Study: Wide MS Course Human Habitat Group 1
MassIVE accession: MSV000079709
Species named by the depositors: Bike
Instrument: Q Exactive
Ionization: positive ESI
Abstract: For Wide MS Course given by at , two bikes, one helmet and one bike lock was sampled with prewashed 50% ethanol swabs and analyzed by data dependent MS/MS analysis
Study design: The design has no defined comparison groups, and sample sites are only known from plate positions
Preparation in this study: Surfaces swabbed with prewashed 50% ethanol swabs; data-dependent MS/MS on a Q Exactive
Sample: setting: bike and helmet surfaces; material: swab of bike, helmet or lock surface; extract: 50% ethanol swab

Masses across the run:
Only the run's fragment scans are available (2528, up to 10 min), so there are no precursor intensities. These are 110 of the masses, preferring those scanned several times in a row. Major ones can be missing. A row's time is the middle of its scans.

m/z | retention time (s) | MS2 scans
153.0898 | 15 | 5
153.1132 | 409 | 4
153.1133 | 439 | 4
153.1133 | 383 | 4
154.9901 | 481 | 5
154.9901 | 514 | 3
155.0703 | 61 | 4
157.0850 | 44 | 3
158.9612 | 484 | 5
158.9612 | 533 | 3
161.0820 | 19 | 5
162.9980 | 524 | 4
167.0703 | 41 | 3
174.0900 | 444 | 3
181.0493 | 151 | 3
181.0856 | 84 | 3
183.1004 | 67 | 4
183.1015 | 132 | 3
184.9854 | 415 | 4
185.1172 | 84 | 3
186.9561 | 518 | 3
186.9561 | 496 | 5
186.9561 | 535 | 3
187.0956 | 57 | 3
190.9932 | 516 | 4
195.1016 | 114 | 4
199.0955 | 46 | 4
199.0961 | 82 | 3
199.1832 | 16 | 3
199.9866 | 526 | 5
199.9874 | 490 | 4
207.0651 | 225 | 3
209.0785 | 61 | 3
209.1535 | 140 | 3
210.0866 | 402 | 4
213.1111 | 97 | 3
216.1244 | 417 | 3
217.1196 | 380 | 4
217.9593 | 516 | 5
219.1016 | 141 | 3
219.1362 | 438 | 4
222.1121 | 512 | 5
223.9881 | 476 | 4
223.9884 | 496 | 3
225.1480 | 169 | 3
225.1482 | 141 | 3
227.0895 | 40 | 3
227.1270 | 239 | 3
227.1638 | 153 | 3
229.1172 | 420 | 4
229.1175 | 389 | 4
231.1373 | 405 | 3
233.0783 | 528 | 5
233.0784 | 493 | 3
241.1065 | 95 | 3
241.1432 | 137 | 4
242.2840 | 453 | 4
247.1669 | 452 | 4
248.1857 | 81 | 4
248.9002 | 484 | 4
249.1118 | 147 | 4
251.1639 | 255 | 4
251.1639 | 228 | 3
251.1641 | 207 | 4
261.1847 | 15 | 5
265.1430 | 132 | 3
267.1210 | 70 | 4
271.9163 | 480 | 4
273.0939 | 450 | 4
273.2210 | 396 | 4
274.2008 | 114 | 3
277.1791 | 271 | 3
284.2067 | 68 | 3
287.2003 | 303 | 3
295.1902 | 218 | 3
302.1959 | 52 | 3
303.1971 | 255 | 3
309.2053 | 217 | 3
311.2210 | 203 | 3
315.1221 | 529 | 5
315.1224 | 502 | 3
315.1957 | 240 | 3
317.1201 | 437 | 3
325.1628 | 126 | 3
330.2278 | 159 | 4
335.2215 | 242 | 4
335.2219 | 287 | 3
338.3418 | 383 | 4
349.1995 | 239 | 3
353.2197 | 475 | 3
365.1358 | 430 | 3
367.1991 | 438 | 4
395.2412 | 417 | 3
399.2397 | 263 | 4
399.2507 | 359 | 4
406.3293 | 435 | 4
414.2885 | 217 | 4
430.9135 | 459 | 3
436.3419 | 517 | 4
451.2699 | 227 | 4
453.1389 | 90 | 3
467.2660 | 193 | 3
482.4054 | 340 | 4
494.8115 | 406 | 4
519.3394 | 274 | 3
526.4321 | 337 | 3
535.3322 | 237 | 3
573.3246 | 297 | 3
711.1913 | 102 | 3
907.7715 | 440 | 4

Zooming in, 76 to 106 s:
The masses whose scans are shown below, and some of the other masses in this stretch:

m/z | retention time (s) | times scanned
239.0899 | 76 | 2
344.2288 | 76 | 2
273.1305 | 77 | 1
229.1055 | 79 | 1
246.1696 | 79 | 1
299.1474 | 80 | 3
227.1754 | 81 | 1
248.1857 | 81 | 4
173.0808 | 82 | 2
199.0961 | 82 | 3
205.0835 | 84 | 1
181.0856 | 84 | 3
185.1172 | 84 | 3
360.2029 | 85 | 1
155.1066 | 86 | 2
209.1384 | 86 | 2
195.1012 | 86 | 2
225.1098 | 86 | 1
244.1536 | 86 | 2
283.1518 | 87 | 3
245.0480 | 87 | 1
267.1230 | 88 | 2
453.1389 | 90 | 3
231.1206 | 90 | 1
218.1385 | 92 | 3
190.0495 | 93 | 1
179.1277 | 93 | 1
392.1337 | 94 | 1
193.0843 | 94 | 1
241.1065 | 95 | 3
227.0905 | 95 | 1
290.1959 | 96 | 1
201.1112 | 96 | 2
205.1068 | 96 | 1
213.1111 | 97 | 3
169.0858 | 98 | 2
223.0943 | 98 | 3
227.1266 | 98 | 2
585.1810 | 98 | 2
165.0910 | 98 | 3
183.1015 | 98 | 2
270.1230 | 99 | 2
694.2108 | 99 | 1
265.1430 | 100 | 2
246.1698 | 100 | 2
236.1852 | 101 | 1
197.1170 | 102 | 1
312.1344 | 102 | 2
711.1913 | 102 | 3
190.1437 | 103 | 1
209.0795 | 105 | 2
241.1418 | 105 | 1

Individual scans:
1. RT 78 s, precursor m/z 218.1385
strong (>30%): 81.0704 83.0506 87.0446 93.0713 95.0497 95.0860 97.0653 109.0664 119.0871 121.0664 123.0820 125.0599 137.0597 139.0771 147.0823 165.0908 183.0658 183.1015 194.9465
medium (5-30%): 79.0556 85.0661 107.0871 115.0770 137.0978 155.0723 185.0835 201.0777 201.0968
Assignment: Composition C10H20NO4+; not identified further. A better scan would help confirm this.

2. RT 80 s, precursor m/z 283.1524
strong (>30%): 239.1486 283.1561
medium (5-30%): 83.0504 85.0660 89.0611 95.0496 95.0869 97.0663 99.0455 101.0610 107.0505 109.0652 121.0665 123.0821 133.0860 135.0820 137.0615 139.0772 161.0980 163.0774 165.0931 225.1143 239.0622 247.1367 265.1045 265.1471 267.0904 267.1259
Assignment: By mass alone: 109.0652 C7H9O+, 95.0496 C6H7O+.

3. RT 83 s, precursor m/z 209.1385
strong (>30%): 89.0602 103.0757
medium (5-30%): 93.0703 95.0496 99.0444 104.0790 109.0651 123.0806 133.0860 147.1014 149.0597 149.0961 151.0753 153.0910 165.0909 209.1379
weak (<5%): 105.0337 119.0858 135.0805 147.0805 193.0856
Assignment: Tentatively COCCOCCOCCOCCO (C9H20O5, [M+H]+). (p = 0.54).
Chance of each structure for C9H20O5 [M+H]+: COCCOCCOCCOCCO 0.54 | none of these 0.46
Peak assignments: 89.0602 = C4H9O2+ | 93.0703 = C7H9+ | 95.0496 = C6H7O+ | 99.0444 = C5H7O2+ | 103.0757 = C5H11O2+ | 109.0651 = C7H9O+ | 119.0858 = C9H11+ | 147.1014 = C7H15O3+ | 209.1379 = C9H21O5+ precursor

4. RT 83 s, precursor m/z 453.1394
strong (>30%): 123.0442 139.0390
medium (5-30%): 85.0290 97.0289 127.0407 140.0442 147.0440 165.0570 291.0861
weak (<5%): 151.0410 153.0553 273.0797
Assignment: [M+H]+ of C21H24O11; a weak lead is Catechin 7-O-glucopyranoside, OCC1OC(Oc2cc(O)c3c(c2)OC(c2ccc(O)c(O)c2)C(O)C3)C(O)C(O)C1O or something close to it. (p = 0.50).
Peak assignments: 85.0290 = C4H5O2+ | 97.0289 = C5H5O2+ | 123.0442 = C7H7O2+ | 139.0390 = C7H7O3+ | 147.0440 = C9H7O2+ | 153.0553 = C8H9O3+ | 291.0861 = C15H15O6+

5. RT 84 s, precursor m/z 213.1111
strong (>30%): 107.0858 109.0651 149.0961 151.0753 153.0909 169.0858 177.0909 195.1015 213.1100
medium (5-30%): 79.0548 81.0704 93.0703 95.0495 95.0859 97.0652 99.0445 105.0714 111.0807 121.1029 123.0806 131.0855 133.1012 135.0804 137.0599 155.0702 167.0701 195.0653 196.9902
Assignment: Ion formula probably C11H17O4+. A better scan would help confirm this. (p = 0.51).
Peak assignments: 79.0548 = C6H7+ | 81.0704 = C6H9+ | 93.0703 = C7H9+ | 95.0495 = C6H7O+ | 95.0859 = C7H11+ | 97.0652 = C6H9O+ | 99.0445 = C5H7O2+ | 107.0858 = C8H11+ | 109.0651 = C7H9O+ | 111.0807 = C7H11O+ | 131.0855 = C10H11+ | 137.0599 = C8H9O2+ | 151.0753 = C9H11O2+ | 153.0909 = C9H13O2+ | 155.0702 = C8H11O3+ | 167.0701 = C9H11O3+ | 169.0858 = C9H13O3+ | 177.0909 = C11H13O2+ | 195.1015 = C11H15O3+ | 213.1100 = C11H17O4+ precursor

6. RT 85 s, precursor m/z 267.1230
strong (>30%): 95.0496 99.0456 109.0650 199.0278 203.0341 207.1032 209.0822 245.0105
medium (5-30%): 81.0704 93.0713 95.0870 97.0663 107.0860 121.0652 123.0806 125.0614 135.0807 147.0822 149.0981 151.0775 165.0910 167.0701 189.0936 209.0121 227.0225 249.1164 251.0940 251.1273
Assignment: Losses from the precursor: C2H4O2 to 207.1032, C6H10O4 to 121.0652. By mass alone: 121.0652 C8H9O+, 109.0650 C7H9O+, 107.0860 C8H11+, 95.0496 C6H7O+, 81.0704 C6H9+.

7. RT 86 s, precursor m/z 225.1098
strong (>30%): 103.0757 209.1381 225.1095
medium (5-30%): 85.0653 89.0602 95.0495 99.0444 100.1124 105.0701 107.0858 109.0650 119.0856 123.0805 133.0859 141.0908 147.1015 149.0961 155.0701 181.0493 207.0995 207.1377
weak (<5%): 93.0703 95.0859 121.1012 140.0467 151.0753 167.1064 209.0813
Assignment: Likely formula C10H18O4 ([M+Na]+, ion C10H18NaO4+). (p = 0.76).
Peak assignments: 85.0653 = C5H9O+ | 89.0602 = C4H9O2+ | 93.0703 = C7H9+ | 95.0495 = C6H7O+ | 95.0859 = C7H11+ | 99.0444 = C5H7O2+ | 103.0757 = C5H11O2+ | 105.0701 = C8H9+ | 107.0858 = C8H11+ | 109.0650 = C7H9O+ | 119.0856 = C9H11+ | 141.0908 = C8H13O2+ | 147.1015 = C7H15O3+ | 151.0753 = C9H11O2+ | 155.0701 = C8H11O3+ | 167.1064 = C10H15O2+ | 207.0995 = C10H16NaO3+ | 225.1095 = C10H18NaO4+ precursor

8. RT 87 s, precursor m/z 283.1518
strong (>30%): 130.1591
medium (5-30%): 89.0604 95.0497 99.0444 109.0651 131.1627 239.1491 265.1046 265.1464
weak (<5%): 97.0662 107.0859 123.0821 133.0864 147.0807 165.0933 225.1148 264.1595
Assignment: By mass alone: 130.1591 C8H20N+, 99.0444 C5H7O2+.

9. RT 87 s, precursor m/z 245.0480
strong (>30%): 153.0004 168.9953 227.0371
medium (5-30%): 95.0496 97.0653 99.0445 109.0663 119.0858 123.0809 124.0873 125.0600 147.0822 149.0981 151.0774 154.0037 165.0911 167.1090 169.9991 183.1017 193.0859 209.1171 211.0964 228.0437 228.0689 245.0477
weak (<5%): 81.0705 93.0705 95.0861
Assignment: Ion formula probably C10H13O5S+. (p = 0.54).
Peak assignments: 81.0705 = C6H9+ | 93.0705 = C7H9+ | 95.0496 = C6H7O+ | 95.0861 = C7H11+ | 97.0653 = C6H9O+ | 99.0445 = C5H7O2+ | 119.0858 = C9H11+ | 125.0600 = C7H9O2+ | 153.0004 = C7H5O2S+ | 165.0911 = C10H13O2+ | 168.9953 = C7H5O3S+ | 227.0371 = C10H11O4S+ | 245.0477 = C10H13O5S+ precursor

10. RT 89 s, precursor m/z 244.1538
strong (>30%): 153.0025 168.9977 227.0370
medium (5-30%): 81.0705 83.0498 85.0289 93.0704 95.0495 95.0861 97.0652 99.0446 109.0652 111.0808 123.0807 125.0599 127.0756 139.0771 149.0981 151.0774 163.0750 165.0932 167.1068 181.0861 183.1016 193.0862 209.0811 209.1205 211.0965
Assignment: Ion formula probably C12H22NO4+. Much of the strong signal is not assigned to this ion.

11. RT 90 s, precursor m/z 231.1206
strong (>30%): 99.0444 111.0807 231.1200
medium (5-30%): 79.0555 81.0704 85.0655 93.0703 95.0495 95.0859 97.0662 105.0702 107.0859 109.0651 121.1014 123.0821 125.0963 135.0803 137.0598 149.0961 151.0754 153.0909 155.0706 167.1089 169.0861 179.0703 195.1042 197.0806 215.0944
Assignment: Elutes with scan 3, and the two masses fit one molecule, C9H20O5, as [M+H]+ there and [M+Na]+ here. That would make the ion C9H20NaO5+.

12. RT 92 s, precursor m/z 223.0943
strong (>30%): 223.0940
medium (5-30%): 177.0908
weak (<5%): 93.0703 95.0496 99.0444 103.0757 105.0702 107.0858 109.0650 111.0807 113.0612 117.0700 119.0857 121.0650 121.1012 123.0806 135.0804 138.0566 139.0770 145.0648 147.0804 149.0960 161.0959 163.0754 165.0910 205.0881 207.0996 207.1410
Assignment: Ion formula probably C10H16NaO4+. (p = 0.69).
Peak assignments: 93.0703 = C7H9+ | 95.0496 = C6H7O+ | 99.0444 = C5H7O2+ | 103.0757 = C5H11O2+ | 105.0702 = C8H9+ | 107.0858 = C8H11+ | 109.0650 = C7H9O+ | 111.0807 = C7H11O+ | 117.0700 = C9H9+ | 119.0857 = C9H11+ | 121.0650 = C8H9O+ | 145.0648 = C10H9O+ | 147.0804 = C10H11O+ | 163.0754 = C10H11O2+ | 165.0910 = C10H13O2+ | 223.0940 = C10H16NaO4+ precursor

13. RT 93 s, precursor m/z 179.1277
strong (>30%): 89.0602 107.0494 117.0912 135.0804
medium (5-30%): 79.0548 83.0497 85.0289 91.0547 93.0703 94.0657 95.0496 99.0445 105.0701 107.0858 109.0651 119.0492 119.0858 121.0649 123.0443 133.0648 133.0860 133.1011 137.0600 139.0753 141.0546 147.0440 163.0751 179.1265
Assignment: [M+H]+ of C8H18O4; a weak lead is 2-[2-(2-Ethoxyethoxy)ethoxy]ethanol, CCOCCOCCOCCO or something close to it. (p = 0.53). Likely class: Organooxygen compounds.
Chance of each structure for C8H18O4 [M+H]+: 2-[2-(2-Ethoxyethoxy)ethoxy]ethanol, CCOCCOCCOCCO 0.26 | none of these 0.74
Peak assignments: 79.0548 = C6H7+ | 83.0497 = C5H7O+ | 85.0289 = C4H5O2+ | 89.0602 = C4H9O2+ | 91.0547 = C7H7+ | 93.0703 = C7H9+ | 95.0496 = C6H7O+ | 99.0445 = C5H7O2+ | 107.0858 = C8H11+ | 109.0651 = C7H9O+ | 117.0912 = C6H13O2+ | 179.1265 = C8H19O4+ precursor

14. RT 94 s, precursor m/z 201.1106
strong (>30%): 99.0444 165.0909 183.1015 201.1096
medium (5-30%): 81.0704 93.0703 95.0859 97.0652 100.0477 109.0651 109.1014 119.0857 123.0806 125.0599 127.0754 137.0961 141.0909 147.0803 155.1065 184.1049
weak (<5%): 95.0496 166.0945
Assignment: Losses from the precursor: H2O to 183.1015, 2 H2O to 165.0909, CH2O2 to 155.1065, CH2O2 + H2O to 137.0961. By mass alone: 155.1065 C9H15O2+, 141.0909 C8H13O2+, 137.0961 C9H13O+, 127.0754 C7H11O2+, 125.0599 C7H9O2+, 109.1014 C8H13+, 109.0651 C7H9O+, 99.0444 C5H7O2+, 97.0652 C6H9O+, 95.0859 C7H11+, 93.0703 C7H9+.

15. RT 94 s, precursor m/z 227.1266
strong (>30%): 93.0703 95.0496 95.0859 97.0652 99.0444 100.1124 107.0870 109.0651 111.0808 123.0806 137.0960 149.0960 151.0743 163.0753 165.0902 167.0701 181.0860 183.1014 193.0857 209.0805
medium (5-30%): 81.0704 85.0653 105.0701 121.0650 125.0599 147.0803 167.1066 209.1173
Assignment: Composition C12H19O4+; not identified further. Another ion of the same compound would help confirm this. (p = 0.90).
Peak assignments: 81.0704 = C6H9+ | 85.0653 = C5H9O+ | 93.0703 = C7H9+ | 95.0496 = C6H7O+ | 95.0859 = C7H11+ | 97.0652 = C6H9O+ | 99.0444 = C5H7O2+ | 105.0701 = C8H9+ | 109.0651 = C7H9O+ | 111.0808 = C7H11O+ | 121.0650 = C8H9O+ | 125.0599 = C7H9O2+ | 137.0960 = C9H13O+ | 147.0803 = C10H11O+ | 163.0753 = C10H11O2+ | 165.0902 = C10H13O2+ | 167.0701 = C9H11O3+ | 167.1066 = C10H15O2+ | 181.0860 = C10H13O3+ | 183.1014 = C10H15O3+ | 193.0857 = C11H13O3+ | 209.1173 = C12H17O3+

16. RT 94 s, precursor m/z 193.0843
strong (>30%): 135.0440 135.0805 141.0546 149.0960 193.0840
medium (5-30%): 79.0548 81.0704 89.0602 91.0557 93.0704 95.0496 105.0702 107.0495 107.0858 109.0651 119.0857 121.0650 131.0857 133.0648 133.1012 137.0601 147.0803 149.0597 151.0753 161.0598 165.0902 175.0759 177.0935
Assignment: Losses from the precursor: CO to 165.0902, CH2O2 to 147.0803. By mass alone: 141.0546 C7H9O3+, 137.0601 C8H9O2+, 131.0857 C10H11+, 121.0650 C8H9O+, 119.0857 C9H11+, 109.0651 C7H9O+, 107.0858 C8H11+, 105.0702 C8H9+, 95.0496 C6H7O+, 93.0704 C7H9+, 89.0602 C4H9O2+, 81.0704 C6H9+, 79.0548 C6H7+.

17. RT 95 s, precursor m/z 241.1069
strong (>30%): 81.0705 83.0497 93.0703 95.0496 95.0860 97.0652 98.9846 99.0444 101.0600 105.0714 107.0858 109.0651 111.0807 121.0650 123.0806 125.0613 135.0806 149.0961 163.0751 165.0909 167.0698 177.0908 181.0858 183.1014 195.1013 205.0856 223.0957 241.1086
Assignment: Ion formula probably C12H17O5+. This spectrum alone may not be enough to confirm it. (p = 0.63).
Peak assignments: 81.0705 = C6H9+ | 83.0497 = C5H7O+ | 93.0703 = C7H9+ | 95.0496 = C6H7O+ | 95.0860 = C7H11+ | 97.0652 = C6H9O+ | 99.0444 = C5H7O2+ | 101.0600 = C5H9O2+ | 107.0858 = C8H11+ | 109.0651 = C7H9O+ | 111.0807 = C7H11O+ | 121.0650 = C8H9O+ | 163.0751 = C10H11O2+ | 165.0909 = C10H13O2+ | 167.0698 = C9H11O3+ | 177.0908 = C11H13O2+ | 181.0858 = C10H13O3+ | 183.1014 = C10H15O3+ | 195.1013 = C11H15O3+ | 205.0856 = C12H13O3+ | 223.0957 = C12H15O4+ | 241.1086 = C12H17O5+ precursor

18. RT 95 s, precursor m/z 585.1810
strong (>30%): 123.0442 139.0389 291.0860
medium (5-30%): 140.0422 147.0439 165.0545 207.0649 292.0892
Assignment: Composition C26H33O15+; not identified further. (p = 1.00). Likely class: Flavonoids.
Peak assignments: 123.0442 = C7H7O2+ | 139.0389 = C7H7O3+ | 147.0439 = C9H7O2+ | 165.0545 = C9H9O3+ | 207.0649 = C11H11O4+ | 291.0860 = C15H15O6+

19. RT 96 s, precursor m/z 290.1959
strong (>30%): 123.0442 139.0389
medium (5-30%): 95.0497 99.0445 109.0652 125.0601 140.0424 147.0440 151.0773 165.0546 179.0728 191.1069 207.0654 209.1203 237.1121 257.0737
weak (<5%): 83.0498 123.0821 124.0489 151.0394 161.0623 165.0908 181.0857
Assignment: By mass alone: 99.0445 C5H7O2+.

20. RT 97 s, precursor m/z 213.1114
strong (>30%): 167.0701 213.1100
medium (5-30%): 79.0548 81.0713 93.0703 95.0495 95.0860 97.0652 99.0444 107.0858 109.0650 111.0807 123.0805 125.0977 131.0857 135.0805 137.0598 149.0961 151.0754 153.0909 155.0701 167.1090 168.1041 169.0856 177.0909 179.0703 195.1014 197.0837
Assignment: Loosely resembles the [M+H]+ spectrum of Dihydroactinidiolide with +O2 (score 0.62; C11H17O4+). Candidate ion formulas, none certain: C11H17O4+, score 0.88. Top candidate: [M+H]+ of C11H16O4. Assuming C11H17O4+: assigned product ions: 195.1014 C11H15O3+, 179.0703 C10H11O3+, 177.0909 C11H13O2+, 169.0856 C9H13O3+, 167.0701 C9H11O3+, 155.0701 C8H11O3+, 153.0909 C9H13O2+, 151.0754 C9H11O2+, 137.0598 C8H9O2+, 131.0857 C10H11+, 111.0807 C7H11O+, 109.0650 C7H9O+, 107.0858 C8H11+, 99.0444 C5H7O2+, 97.0652 C6H9O+, 95.0860 C7H11+, 95.0495 C6H7O+, 93.0703 C7H9+, 79.0548 C6H7+. Losses from the precursor: H2O to 195.1014, 2 H2O to 177.0909, C2H6O to 167.0701, C2H4O2 to 153.0909.

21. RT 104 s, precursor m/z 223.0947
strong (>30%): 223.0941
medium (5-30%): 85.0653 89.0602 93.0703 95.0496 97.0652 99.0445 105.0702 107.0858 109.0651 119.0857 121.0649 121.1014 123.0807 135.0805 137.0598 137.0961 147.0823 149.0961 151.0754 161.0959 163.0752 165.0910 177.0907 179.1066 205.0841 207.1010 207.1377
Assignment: Likely formula C10H16O4 ([M+Na]+, ion C10H16NaO4+). A better scan would help confirm this. (p = 0.80).
Peak assignments: 85.0653 = C5H9O+ | 89.0602 = C4H9O2+ | 93.0703 = C7H9+ | 95.0496 = C6H7O+ | 97.0652 = C6H9O+ | 99.0445 = C5H7O2+ | 105.0702 = C8H9+ | 107.0858 = C8H11+ | 109.0651 = C7H9O+ | 119.0857 = C9H11+ | 121.0649 = C8H9O+ | 137.0598 = C8H9O2+ | 137.0961 = C9H13O+ | 151.0754 = C9H11O2+ | 163.0752 = C10H11O2+ | 165.0910 = C10H13O2+ | 205.0841 = C10H14NaO3+ | 223.0941 = C10H16NaO4+ precursor

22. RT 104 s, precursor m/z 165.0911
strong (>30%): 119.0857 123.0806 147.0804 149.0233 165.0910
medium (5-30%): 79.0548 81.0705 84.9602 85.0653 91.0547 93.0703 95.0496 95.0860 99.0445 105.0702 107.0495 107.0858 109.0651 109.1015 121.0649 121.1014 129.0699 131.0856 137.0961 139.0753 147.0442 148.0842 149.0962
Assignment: Elutes with scan 21, and together they fit one molecule, C10H16O4, as [M+Na]+ there and [M+H-2H2O]+ here. That would make the ion C10H13O2+.
Peak assignments: 79.0548 = C6H7+ | 81.0705 = C6H9+ | 85.0653 = C5H9O+ | 91.0547 = C7H7+ | 93.0703 = C7H9+ | 95.0496 = C6H7O+ | 95.0860 = C7H11+ | 99.0445 = C5H7O2+ | 105.0702 = C8H9+ | 107.0495 = C7H7O+ | 107.0858 = C8H11+ | 109.0651 = C7H9O+ | 109.1015 = C8H13+ | 119.0857 = C9H11+ | 121.0649 = C8H9O+ | 129.0699 = C10H9+ | 137.0961 = C9H13O+ | 139.0753 = C8H11O2+ | 147.0804 = C10H11O+ | 165.0910 = C10H13O2+ precursor

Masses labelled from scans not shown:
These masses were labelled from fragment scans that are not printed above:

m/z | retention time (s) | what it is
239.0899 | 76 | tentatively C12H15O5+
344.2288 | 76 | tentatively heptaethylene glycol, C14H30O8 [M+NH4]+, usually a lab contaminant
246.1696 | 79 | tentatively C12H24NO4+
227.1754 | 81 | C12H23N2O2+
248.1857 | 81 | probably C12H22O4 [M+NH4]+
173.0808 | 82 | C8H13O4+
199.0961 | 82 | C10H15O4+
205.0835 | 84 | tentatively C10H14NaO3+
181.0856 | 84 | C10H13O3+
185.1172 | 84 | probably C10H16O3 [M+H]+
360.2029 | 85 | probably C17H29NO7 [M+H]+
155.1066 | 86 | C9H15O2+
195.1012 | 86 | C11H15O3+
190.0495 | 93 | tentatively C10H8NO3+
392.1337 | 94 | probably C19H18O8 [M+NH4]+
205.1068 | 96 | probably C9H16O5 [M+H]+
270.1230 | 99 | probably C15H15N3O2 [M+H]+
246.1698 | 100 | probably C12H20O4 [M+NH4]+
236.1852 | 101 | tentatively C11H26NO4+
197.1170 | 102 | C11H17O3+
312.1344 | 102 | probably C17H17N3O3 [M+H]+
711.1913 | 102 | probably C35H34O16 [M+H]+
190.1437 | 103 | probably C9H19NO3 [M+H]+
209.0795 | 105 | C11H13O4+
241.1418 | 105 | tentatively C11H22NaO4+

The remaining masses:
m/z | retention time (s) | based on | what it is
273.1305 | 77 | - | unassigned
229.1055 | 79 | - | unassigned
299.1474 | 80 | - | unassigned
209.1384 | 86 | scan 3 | tentatively COCCOCCOCCOCCO, C9H20O5 [M+H]+, usually a lab contaminant
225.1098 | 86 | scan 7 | probably C10H18O4 [M+Na]+
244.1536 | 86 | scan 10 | tentatively C12H22NO4+ (the spectrum may be mixed)
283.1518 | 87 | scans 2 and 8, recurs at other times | unassigned (perhaps background, or a peak's tail)
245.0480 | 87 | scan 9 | tentatively C10H13O5S+
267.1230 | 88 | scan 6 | unassigned
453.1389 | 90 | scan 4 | tentatively Catechin 7-O-glucopyranoside or an isomer, C21H24O11 [M+H]+
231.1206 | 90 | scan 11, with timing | probably [M+Na]+ of the molecule that gives 209.1384 (tentatively COCCOCCOCCOCCO), usually a lab contaminant
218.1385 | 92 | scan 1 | probably C10H20NO4+
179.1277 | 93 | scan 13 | tentatively 2-[2-(2-Ethoxyethoxy)ethoxy]ethanol or an isomer, C8H18O4 [M+H]+, usually a lab contaminant
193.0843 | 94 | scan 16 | unassigned
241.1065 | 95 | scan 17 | tentatively C12H17O5+
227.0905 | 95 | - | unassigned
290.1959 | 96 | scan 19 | unassigned
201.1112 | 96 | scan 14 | unassigned
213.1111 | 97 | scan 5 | tentatively C11H17O4+
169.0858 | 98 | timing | probably [M+H-2H2O]+ of the molecule that gives 205.1068 (C9H16O5)
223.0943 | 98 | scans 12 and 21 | probably C10H16O4 [M+Na]+
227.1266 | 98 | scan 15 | probably C12H19O4+
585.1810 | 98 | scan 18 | C26H33O15+
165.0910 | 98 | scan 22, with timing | probably [M+H-2H2O]+ of the molecule that gives 223.0943 (C10H16O4)
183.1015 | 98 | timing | probably [M+H-H2O]+ of the molecule that gives 223.0943 (C10H16O4)
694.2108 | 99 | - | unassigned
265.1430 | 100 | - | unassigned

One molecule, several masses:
- At 86 s, 2 masses probably come from one molecule, tentatively COCCOCCOCCOCCO (C9H20O5), usually a lab contaminant: 209.1384 [M+H]+ and 231.1206 [M+Na]+.
- At 96 s, 2 masses probably come from one molecule, C9H16O5: 205.1068 [M+H]+ and 169.0858 [M+H-2H2O]+.
- At 98 s, 3 masses probably come from one molecule, C10H16O4: 223.0943 [M+Na]+, 183.1015 [M+H-H2O]+ and 165.0910 [M+H-2H2O]+.